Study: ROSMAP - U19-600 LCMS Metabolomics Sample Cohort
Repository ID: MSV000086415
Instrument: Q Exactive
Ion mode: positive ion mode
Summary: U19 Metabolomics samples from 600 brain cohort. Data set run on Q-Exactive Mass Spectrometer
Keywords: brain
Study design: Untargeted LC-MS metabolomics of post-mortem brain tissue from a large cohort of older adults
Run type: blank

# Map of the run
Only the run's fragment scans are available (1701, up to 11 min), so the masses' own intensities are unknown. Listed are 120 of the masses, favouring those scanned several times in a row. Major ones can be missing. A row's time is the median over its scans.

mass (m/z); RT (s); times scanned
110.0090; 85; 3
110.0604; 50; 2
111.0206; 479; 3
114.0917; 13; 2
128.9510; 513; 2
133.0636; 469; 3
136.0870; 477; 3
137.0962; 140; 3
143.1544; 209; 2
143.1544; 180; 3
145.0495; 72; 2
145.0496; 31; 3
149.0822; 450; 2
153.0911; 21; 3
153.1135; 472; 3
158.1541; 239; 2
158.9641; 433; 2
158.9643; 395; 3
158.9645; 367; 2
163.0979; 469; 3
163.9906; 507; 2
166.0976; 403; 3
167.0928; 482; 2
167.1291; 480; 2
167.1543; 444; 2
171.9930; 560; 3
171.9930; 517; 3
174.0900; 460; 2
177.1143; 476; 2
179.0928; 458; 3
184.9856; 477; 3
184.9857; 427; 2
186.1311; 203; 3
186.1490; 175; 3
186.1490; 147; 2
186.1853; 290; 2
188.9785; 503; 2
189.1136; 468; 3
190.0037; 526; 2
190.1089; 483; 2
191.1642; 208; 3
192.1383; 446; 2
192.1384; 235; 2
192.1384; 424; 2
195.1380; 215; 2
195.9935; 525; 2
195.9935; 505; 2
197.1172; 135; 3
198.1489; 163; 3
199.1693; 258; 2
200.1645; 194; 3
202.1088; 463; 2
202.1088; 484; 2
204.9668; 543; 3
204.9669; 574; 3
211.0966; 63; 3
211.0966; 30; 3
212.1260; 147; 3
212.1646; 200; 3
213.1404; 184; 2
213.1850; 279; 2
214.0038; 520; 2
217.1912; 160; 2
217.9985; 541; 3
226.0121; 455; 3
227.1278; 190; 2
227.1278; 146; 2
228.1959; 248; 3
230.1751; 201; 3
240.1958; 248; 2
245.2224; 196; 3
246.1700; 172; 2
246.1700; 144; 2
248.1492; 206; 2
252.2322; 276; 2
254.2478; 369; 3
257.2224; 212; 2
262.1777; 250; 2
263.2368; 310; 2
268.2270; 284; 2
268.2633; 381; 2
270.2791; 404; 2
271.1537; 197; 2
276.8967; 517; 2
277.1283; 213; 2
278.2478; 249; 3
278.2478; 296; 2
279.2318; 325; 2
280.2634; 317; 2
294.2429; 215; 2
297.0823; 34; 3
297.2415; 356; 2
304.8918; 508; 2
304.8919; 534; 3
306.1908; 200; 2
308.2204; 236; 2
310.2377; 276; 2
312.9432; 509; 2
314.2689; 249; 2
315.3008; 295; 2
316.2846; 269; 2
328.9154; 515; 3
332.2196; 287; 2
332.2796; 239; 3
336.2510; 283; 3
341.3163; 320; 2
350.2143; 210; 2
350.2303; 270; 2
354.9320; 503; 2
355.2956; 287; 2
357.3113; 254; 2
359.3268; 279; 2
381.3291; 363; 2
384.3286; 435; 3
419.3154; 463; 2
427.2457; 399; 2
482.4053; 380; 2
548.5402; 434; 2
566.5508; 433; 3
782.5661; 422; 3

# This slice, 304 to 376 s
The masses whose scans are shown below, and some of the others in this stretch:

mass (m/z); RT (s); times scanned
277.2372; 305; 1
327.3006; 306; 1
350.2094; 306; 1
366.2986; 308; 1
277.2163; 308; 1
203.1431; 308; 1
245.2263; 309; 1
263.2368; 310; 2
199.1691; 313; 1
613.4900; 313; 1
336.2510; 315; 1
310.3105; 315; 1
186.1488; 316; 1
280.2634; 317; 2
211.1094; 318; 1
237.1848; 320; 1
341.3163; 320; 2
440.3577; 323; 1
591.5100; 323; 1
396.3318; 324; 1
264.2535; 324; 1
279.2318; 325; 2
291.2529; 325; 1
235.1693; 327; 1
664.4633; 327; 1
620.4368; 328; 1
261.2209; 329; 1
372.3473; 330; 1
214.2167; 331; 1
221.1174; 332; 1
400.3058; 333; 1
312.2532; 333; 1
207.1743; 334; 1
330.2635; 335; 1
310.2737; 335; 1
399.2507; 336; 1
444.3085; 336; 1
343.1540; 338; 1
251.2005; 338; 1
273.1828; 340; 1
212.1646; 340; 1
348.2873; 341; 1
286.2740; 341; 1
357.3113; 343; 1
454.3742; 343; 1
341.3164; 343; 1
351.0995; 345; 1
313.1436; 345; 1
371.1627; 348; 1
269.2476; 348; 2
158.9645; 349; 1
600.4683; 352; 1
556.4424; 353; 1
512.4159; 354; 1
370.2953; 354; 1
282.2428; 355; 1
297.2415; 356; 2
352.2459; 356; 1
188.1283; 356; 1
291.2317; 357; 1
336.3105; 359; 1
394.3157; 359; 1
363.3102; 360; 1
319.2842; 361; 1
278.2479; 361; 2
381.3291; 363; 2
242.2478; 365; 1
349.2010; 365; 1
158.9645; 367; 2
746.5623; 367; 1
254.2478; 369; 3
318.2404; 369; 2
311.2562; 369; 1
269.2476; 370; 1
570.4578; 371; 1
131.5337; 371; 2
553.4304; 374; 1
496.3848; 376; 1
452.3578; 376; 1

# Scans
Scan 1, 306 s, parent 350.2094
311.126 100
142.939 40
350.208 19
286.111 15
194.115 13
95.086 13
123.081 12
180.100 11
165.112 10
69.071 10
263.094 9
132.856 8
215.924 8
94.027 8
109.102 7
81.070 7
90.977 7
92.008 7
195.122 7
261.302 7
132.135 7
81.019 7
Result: Tentative composition C18H33KNO3+. This ion alone may not settle the call. Some main peaks are unassigned, so the spectrum may be mixed.

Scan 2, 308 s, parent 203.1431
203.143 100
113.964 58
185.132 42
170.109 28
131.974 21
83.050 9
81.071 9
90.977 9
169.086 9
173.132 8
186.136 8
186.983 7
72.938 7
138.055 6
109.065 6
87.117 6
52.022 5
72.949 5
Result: Neutral losses: H2O to 185.132, CH2O to 173.132. Tentative composition C14H19O+. This ion alone may not settle the call.

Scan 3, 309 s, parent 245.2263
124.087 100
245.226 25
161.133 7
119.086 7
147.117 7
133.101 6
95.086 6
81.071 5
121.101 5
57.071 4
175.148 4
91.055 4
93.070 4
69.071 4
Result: Assigned product ions: 161.133 C12H17+, 147.117 C11H15+, 119.086 C9H11+. The ion is C18H29+. Some main peaks are unassigned, so the spectrum may be mixed.

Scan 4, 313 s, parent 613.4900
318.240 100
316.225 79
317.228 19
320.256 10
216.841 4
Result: Candidate ion formulas, none certain: C33H65N4O6+ 0.09. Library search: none.

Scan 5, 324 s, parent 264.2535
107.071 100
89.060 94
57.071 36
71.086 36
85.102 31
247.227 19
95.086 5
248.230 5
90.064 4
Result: Assigned product ions: 107.071 C4H11O3+, 57.071 C4H9+. C14H34NO3+; most likely C14H30O3 as [M+NH4]+. No structure assigned.
Chance of each structure for C14H30O3 [M+NH4]+: 2-(2-decoxyethoxy)ethanol, CCCCCCCCCCOCCOCCO (24%) | 2-[2-(8-methylnonoxy)ethoxy]ethanol, CC(C)CCCCCCCOCCOCCO (8%) | 2-[2-(7-methylnonoxy)ethoxy]ethanol, CCC(C)CCCCCCOCCOCCO (4%) | none of these (64%)

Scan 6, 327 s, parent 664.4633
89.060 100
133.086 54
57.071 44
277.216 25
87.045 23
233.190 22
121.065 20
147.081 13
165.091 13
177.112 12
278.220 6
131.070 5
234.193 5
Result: C34H66NO11+; most likely C34H62O11 as [M+NH4]+. No structure assigned.
Chance of each structure for C34H62O11 [M+NH4]+: Oxtoxynol-10, CC(C)(C)CC(C)(C)c1ccc(OCCOCCOCCOCCOCCOCCOCCOCCOCCOCCO)cc1 (48%) | CCCCCCCCc1ccc(OCCOCCOCCOCCOCCOCCOCCOCCOCCOCCO)cc1 (10%) | none of these (42%)

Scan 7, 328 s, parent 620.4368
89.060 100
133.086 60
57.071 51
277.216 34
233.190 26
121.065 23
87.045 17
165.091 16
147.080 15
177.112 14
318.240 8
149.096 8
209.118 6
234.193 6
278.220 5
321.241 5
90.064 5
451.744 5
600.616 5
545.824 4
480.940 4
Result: Assigned product ions: 277.216 C18H29O2+, 133.086 C6H13O3+, 89.060 C4H9O2+, 57.071 C4H9+. C32H62NO10+; most likely C32H58O10 as [M+NH4]+. No structure assigned.
Chance of each structure for C32H58O10 [M+NH4]+: Igepal CA, CC(C)(C)CC(C)(C)c1ccc(OCCOCCOCCOCCOCCOCCOCCOCCOCCO)cc1 (48%) | CCCCCCCCc1ccc(OCCOCCOCCOCCOCCOCCOCCOCCOCCO)cc1 (10%) | none of these (42%)

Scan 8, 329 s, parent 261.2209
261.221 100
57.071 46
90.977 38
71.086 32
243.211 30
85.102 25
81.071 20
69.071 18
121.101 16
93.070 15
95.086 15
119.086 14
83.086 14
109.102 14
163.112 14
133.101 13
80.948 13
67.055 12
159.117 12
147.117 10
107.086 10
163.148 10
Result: Fragments: 243.211 C18H27+, 85.102 C6H13+, 71.086 C5H11+, 57.071 C4H9+. The ion is C18H29O+.

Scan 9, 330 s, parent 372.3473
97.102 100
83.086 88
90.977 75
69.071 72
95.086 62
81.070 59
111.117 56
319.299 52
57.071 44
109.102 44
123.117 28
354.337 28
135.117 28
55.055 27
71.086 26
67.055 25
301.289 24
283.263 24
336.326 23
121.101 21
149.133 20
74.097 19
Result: Fragment formulas: 97.102 C7H13+, 95.086 C7H11+, 83.086 C6H11+, 69.071 C5H9+. The ion is C22H46NO3+.

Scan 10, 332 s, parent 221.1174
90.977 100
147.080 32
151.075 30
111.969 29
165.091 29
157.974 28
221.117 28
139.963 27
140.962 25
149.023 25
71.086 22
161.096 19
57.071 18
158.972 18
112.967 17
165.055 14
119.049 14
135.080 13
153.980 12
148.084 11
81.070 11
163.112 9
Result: Neutral losses: C4H8 to 165.055, C2H4O2 to 161.096. Peaks explained: 165.091 C10H13O2+, 151.075 C9H11O2+, 147.080 C10H11O+. C13H17O3+; most likely C13H16O3 as [M+H]+. No structure assigned.

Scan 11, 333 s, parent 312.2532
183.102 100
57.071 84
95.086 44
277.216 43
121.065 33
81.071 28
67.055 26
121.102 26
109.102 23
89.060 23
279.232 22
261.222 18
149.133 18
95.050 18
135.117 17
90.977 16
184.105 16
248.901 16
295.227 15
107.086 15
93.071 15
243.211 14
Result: Neutral losses: NH3 to 295.227, H2O + NH3 to 277.216. Assigned product ions: 183.102 C10H15O3+, 57.071 C4H9+. C18H34NO3+; most likely C18H30O3 as [M+NH4]+. No structure assigned.
Chance of each structure for C18H30O3 [M+NH4]+: 8-(5-hexylfuran-2-yl)octanoic acid, CCCCCCc1ccc(CCCCCCCC(=O)O)o1 (14%) | none of these (86%)

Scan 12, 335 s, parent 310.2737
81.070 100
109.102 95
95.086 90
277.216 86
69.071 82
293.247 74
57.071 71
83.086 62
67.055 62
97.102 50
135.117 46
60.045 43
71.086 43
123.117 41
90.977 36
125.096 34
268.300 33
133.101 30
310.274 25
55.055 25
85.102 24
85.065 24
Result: Fragments: 109.102 C8H13+, 81.070 C6H9+. The ion is C19H36NO2+.

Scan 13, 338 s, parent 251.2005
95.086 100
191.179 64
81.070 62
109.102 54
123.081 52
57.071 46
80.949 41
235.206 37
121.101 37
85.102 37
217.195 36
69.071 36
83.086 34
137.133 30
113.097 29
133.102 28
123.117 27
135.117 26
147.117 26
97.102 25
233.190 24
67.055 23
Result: Assigned product ions: 191.179 C14H23+, 109.102 C8H13+, 95.086 C7H11+, 81.070 C6H9+. The ion is C16H27O2+.

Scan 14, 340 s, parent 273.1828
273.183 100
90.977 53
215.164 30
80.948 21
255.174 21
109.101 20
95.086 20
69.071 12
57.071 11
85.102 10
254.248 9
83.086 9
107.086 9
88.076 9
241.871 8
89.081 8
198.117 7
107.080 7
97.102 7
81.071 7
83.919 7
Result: The ion is C16H26NaO2+. This ion alone may not settle the call.

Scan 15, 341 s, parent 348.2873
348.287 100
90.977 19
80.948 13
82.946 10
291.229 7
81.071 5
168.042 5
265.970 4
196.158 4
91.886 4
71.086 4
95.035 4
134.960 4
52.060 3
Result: By mass alone: 95.035 C3H3N4+, 81.071 C6H9+. No confident formula. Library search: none.

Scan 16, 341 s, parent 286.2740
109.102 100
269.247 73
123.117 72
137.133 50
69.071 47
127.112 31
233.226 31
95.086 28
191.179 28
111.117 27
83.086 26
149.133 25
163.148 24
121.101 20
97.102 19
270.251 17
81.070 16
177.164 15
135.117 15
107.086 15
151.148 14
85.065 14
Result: Peaks explained: 269.247 C17H33O2+, 137.133 C10H17+, 127.112 C8H15O+, 123.117 C9H15+, 109.102 C8H13+, 69.071 C5H9+. C17H36NO2+; most likely C17H32O2 as [M+NH4]+. No structure assigned.

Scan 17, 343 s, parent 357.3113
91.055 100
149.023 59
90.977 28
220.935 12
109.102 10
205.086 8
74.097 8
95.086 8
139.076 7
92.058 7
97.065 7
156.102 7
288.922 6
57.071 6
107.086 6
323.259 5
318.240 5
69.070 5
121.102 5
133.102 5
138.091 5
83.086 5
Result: The ion is C20H41N2O3+. This ion alone may not settle the call.

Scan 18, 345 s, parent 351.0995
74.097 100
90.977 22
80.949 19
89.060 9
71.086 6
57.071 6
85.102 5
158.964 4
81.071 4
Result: The ion is C19H20KO4+. This ion alone may not settle the call. Some main peaks are unassigned, so the spectrum may be mixed.

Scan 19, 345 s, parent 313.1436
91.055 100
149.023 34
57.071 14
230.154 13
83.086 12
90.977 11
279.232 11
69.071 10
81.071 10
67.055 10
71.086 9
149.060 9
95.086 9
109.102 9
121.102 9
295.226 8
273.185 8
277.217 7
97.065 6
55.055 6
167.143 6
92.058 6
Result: Fragment formulas: 149.023 C8H5O3+, 91.055 C7H7+, 83.086 C6H11+, 81.071 C6H9+, 69.071 C5H9+, 57.071 C4H9+. [M+H]+ of C19H20O4; probably Benzyl butyl phthalate, CCCCOC(=O)c1ccccc1C(=O)OCc1ccccc1 or a near isomer. Likely class: Benzene and substituted derivatives.
Chance of each structure for C19H20O4 [M+H]+: Benzyl butyl phthalate, CCCCOC(=O)c1ccccc1C(=O)OCc1ccccc1 (17%) | none of these (83%)

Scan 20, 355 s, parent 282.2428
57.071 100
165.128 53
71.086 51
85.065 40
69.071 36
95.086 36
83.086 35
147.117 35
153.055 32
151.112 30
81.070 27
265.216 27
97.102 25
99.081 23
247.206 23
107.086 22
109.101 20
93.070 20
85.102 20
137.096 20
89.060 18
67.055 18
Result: Fragment formulas: 165.128 C11H17O+, 95.086 C7H11+, 85.065 C5H9O+, 71.086 C5H11+, 69.071 C5H9+, 57.071 C4H9+. The ion is C17H32NO2+.

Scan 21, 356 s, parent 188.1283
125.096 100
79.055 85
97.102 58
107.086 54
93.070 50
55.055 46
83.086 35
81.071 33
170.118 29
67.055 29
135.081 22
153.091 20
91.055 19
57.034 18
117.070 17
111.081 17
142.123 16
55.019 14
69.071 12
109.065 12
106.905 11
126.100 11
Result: Assigned ions: 125.096 C8H13O+, 97.102 C7H13+, 79.055 C6H7+. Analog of Azelaic acid (O=C(O)CCCCCCCC(=O)O); mass difference -0.9840, +HN -O. (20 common, 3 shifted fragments) Ion C9H18NO3+, neutral C9H17NO3. The scaffold is a hypothesis.

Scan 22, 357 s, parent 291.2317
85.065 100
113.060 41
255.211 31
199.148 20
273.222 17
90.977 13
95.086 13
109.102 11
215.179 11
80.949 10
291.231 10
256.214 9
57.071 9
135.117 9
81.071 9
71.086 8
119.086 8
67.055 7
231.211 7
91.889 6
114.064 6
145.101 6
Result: Assigned product ions: 273.222 C19H29O+, 255.211 C19H27+, 113.060 C6H9O2+, 109.102 C8H13+, 95.086 C7H11+, 85.065 C5H9O+. C19H31O2+; most likely C19H30O2 as [M+H]+. No structure assigned.
Chance of each structure for C19H30O2 [M+H]+: Androsterone, CC12CCC3C(CCC4CC(O)CCC43C)C1CCC2=O (19%) | none of these (81%)

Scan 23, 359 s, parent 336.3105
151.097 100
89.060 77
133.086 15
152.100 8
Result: [M+NH4]+ of C18H38O4; probably Triethylene Glycol Monododecyl Ether, CCCCCCCCCCCCOCCOCCOCCO or a near isomer. Likely class: Organooxygen compounds.

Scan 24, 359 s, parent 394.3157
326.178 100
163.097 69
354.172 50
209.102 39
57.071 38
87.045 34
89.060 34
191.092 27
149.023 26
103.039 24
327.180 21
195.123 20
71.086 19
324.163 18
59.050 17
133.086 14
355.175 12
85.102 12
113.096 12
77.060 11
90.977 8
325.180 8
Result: By mass alone: 149.023 C8H5O3+, 133.086 C6H13O3+, 103.039 C4H7O3+, 89.060 C4H9O2+, 87.045 C4H7O2+. Often a marker: 149.023 (phthalate), 89.060 (polyethylene glycol unit); isomers are possible. No confident formula. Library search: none.

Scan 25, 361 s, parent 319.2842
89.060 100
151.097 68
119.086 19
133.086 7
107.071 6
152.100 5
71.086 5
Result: Comes out with scan 23, and the two masses fit one molecule, C18H38O4, as [M+NH4]+ there and [M+H]+ here. Assigned product ions: 151.097 C6H15O4+, 107.071 C4H11O3+, 71.086 C5H11+. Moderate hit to Triethylene Glycol Monododecyl Ether, CCCCCCCCCCCCOCCOCCOCCO; C18H38O4 as [M+H]+. The formula is firmer than the structure. Chain isomers are possible.

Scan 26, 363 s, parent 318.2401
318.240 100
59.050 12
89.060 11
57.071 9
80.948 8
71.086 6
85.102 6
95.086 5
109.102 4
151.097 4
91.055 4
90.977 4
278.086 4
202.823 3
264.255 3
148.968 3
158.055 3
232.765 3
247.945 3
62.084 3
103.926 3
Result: The ion is C18H33NNaO2+. This ion alone may not settle the call.

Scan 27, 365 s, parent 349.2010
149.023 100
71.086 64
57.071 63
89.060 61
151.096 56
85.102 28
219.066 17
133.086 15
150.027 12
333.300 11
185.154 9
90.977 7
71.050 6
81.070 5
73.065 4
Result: Assigned product ions: 149.023 C8H5O3+, 71.086 C5H11+, 57.071 C4H9+. C20H29O5+; most likely C20H28O5 as [M+H]+. No structure assigned. Likely class: Benzene and substituted derivatives.

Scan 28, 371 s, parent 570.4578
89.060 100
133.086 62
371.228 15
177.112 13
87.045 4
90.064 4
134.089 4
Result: Assigned ions: 177.112 C8H17O4+, 133.086 C6H13O3+, 89.060 C4H9O2+. C29H64NO9+; most likely C29H60O9 as [M+NH4]+. No structure assigned. Likely class: Organooxygen compounds.
Chance of each structure for C29H60O9 [M+NH4]+: CCCCCCCCCCCC(C)OCCOCCOCCOCCOCCOCCOCCOCCO (26%) | CCCCCCCCCCCCCOCCOCCOCCOCCOCCOCCOCCOCCO (14%) | CCCCCCCCCCC(CC)OCCOCCOCCOCCOCCOCCOCCOCCO (in silico) (4%) | CCCCCCC(CCCCCC)OCCOCCOCCOCCOCCOCCOCCOCCO (in silico) (3%) | none of these (53%)

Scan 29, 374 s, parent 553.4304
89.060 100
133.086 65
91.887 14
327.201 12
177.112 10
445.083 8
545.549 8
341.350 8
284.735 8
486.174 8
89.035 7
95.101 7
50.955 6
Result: Comes out with scan 28, and together they fit one molecule, C29H60O9, as [M+NH4]+ there and [M+H]+ here. So this ion is probably C29H61O9+.

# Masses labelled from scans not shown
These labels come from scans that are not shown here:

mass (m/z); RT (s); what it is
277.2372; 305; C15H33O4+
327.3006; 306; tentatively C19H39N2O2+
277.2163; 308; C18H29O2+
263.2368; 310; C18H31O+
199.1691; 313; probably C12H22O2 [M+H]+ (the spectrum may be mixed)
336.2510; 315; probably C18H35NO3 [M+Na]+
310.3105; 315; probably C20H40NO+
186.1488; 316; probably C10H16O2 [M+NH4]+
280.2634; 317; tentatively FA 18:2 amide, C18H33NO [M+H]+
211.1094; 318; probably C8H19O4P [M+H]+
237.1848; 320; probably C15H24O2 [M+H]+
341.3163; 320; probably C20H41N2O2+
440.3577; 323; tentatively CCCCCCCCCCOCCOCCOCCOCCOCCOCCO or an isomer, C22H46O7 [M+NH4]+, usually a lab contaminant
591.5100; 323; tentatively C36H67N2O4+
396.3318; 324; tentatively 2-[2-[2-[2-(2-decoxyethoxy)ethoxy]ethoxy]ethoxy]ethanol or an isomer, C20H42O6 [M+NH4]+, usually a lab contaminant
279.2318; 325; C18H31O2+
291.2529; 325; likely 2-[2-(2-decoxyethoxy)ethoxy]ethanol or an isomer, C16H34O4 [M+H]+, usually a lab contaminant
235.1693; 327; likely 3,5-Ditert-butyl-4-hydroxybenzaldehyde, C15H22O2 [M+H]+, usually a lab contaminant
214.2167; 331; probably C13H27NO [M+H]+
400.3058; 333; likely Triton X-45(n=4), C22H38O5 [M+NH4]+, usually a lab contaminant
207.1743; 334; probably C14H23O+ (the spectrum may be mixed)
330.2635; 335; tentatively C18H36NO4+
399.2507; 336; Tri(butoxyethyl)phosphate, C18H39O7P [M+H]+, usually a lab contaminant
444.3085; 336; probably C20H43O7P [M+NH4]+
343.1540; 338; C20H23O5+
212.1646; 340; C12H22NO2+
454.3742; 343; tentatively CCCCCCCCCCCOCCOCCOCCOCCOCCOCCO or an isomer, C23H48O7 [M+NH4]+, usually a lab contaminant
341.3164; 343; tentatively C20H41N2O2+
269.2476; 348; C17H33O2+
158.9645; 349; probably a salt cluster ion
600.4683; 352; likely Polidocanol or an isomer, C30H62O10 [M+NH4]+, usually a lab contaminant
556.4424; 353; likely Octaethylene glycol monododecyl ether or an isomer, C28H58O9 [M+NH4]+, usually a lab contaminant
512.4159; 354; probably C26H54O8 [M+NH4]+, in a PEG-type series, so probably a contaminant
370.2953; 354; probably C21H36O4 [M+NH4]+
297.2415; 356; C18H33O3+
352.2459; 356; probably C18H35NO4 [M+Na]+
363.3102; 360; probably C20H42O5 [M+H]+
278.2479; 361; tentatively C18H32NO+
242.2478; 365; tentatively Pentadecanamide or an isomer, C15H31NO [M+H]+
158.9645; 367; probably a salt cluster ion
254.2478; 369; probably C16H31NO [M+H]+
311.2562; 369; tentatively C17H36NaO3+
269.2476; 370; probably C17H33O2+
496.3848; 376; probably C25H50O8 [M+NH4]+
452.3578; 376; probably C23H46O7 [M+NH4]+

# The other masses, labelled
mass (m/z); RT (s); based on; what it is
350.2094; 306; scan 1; tentatively C18H33KNO3+ (the spectrum may be mixed)
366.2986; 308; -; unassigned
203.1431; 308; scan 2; tentatively C14H19O+
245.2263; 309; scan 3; probably C18H29+ (the spectrum may be mixed)
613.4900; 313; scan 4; unassigned
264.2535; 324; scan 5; probably C14H30O3 [M+NH4]+, in a PEG-type series, so probably a contaminant
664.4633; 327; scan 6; probably C34H62O11 [M+NH4]+, in a PEG-type series, so probably a contaminant
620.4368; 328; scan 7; probably C32H58O10 [M+NH4]+, in a PEG-type series, so probably a contaminant
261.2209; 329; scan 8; C18H29O+
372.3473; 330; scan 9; C22H46NO3+
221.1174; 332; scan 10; probably C13H16O3 [M+H]+
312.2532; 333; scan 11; probably C18H30O3 [M+NH4]+
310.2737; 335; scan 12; C19H36NO2+
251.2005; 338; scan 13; C16H27O2+
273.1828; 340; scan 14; probably C16H26NaO2+
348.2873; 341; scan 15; unassigned
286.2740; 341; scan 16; probably C17H32O2 [M+NH4]+
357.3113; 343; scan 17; probably C20H41N2O3+
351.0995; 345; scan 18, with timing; probably [M+K]+ of the molecule that gives 313.1436 (likely Benzyl butyl phthalate or an isomer), usually a lab contaminant
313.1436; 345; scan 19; likely Benzyl butyl phthalate or an isomer, C19H20O4 [M+H]+, usually a lab contaminant
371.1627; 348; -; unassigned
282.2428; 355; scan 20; C17H32NO2+
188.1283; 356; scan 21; C9H18NO3+
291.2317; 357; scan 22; probably C19H30O2 [M+H]+
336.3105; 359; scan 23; likely Triethylene Glycol Monododecyl Ether or an isomer, C18H38O4 [M+NH4]+, usually a lab contaminant
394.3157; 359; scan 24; unassigned
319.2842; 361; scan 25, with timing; probably [M+H]+ of the molecule that gives 336.3105 (likely Triethylene Glycol Monododecyl Ether or an isomer), usually a lab contaminant
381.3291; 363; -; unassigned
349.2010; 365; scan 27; probably C20H28O5 [M+H]+
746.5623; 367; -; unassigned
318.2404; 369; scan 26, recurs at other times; probably C18H33NNaO2+ (perhaps background, or a peak's tail)
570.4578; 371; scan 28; probably C29H60O9 [M+NH4]+, in a PEG-type series, so probably a contaminant
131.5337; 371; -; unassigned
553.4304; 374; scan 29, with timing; probably [M+H]+ of the molecule that gives 570.4578 (C29H60O9), in a PEG-type series, so probably a contaminant

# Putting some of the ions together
- At 345 s, 2 masses probably come from one molecule, likely Benzyl butyl phthalate or an isomer (C19H20O4), usually a lab contaminant: 313.1436 [M+H]+ and 351.0995 [M+K]+.
- At 359 s, 2 masses probably come from one molecule, likely Triethylene Glycol Monododecyl Ether or an isomer (C18H38O4), usually a lab contaminant: 336.3105 [M+NH4]+ and 319.2842 [M+H]+.
- At 371 s, 2 masses probably come from one molecule, C29H60O9, in a PEG-type series, so probably a contaminant: 570.4578 [M+NH4]+ and 553.4304 [M+H]+.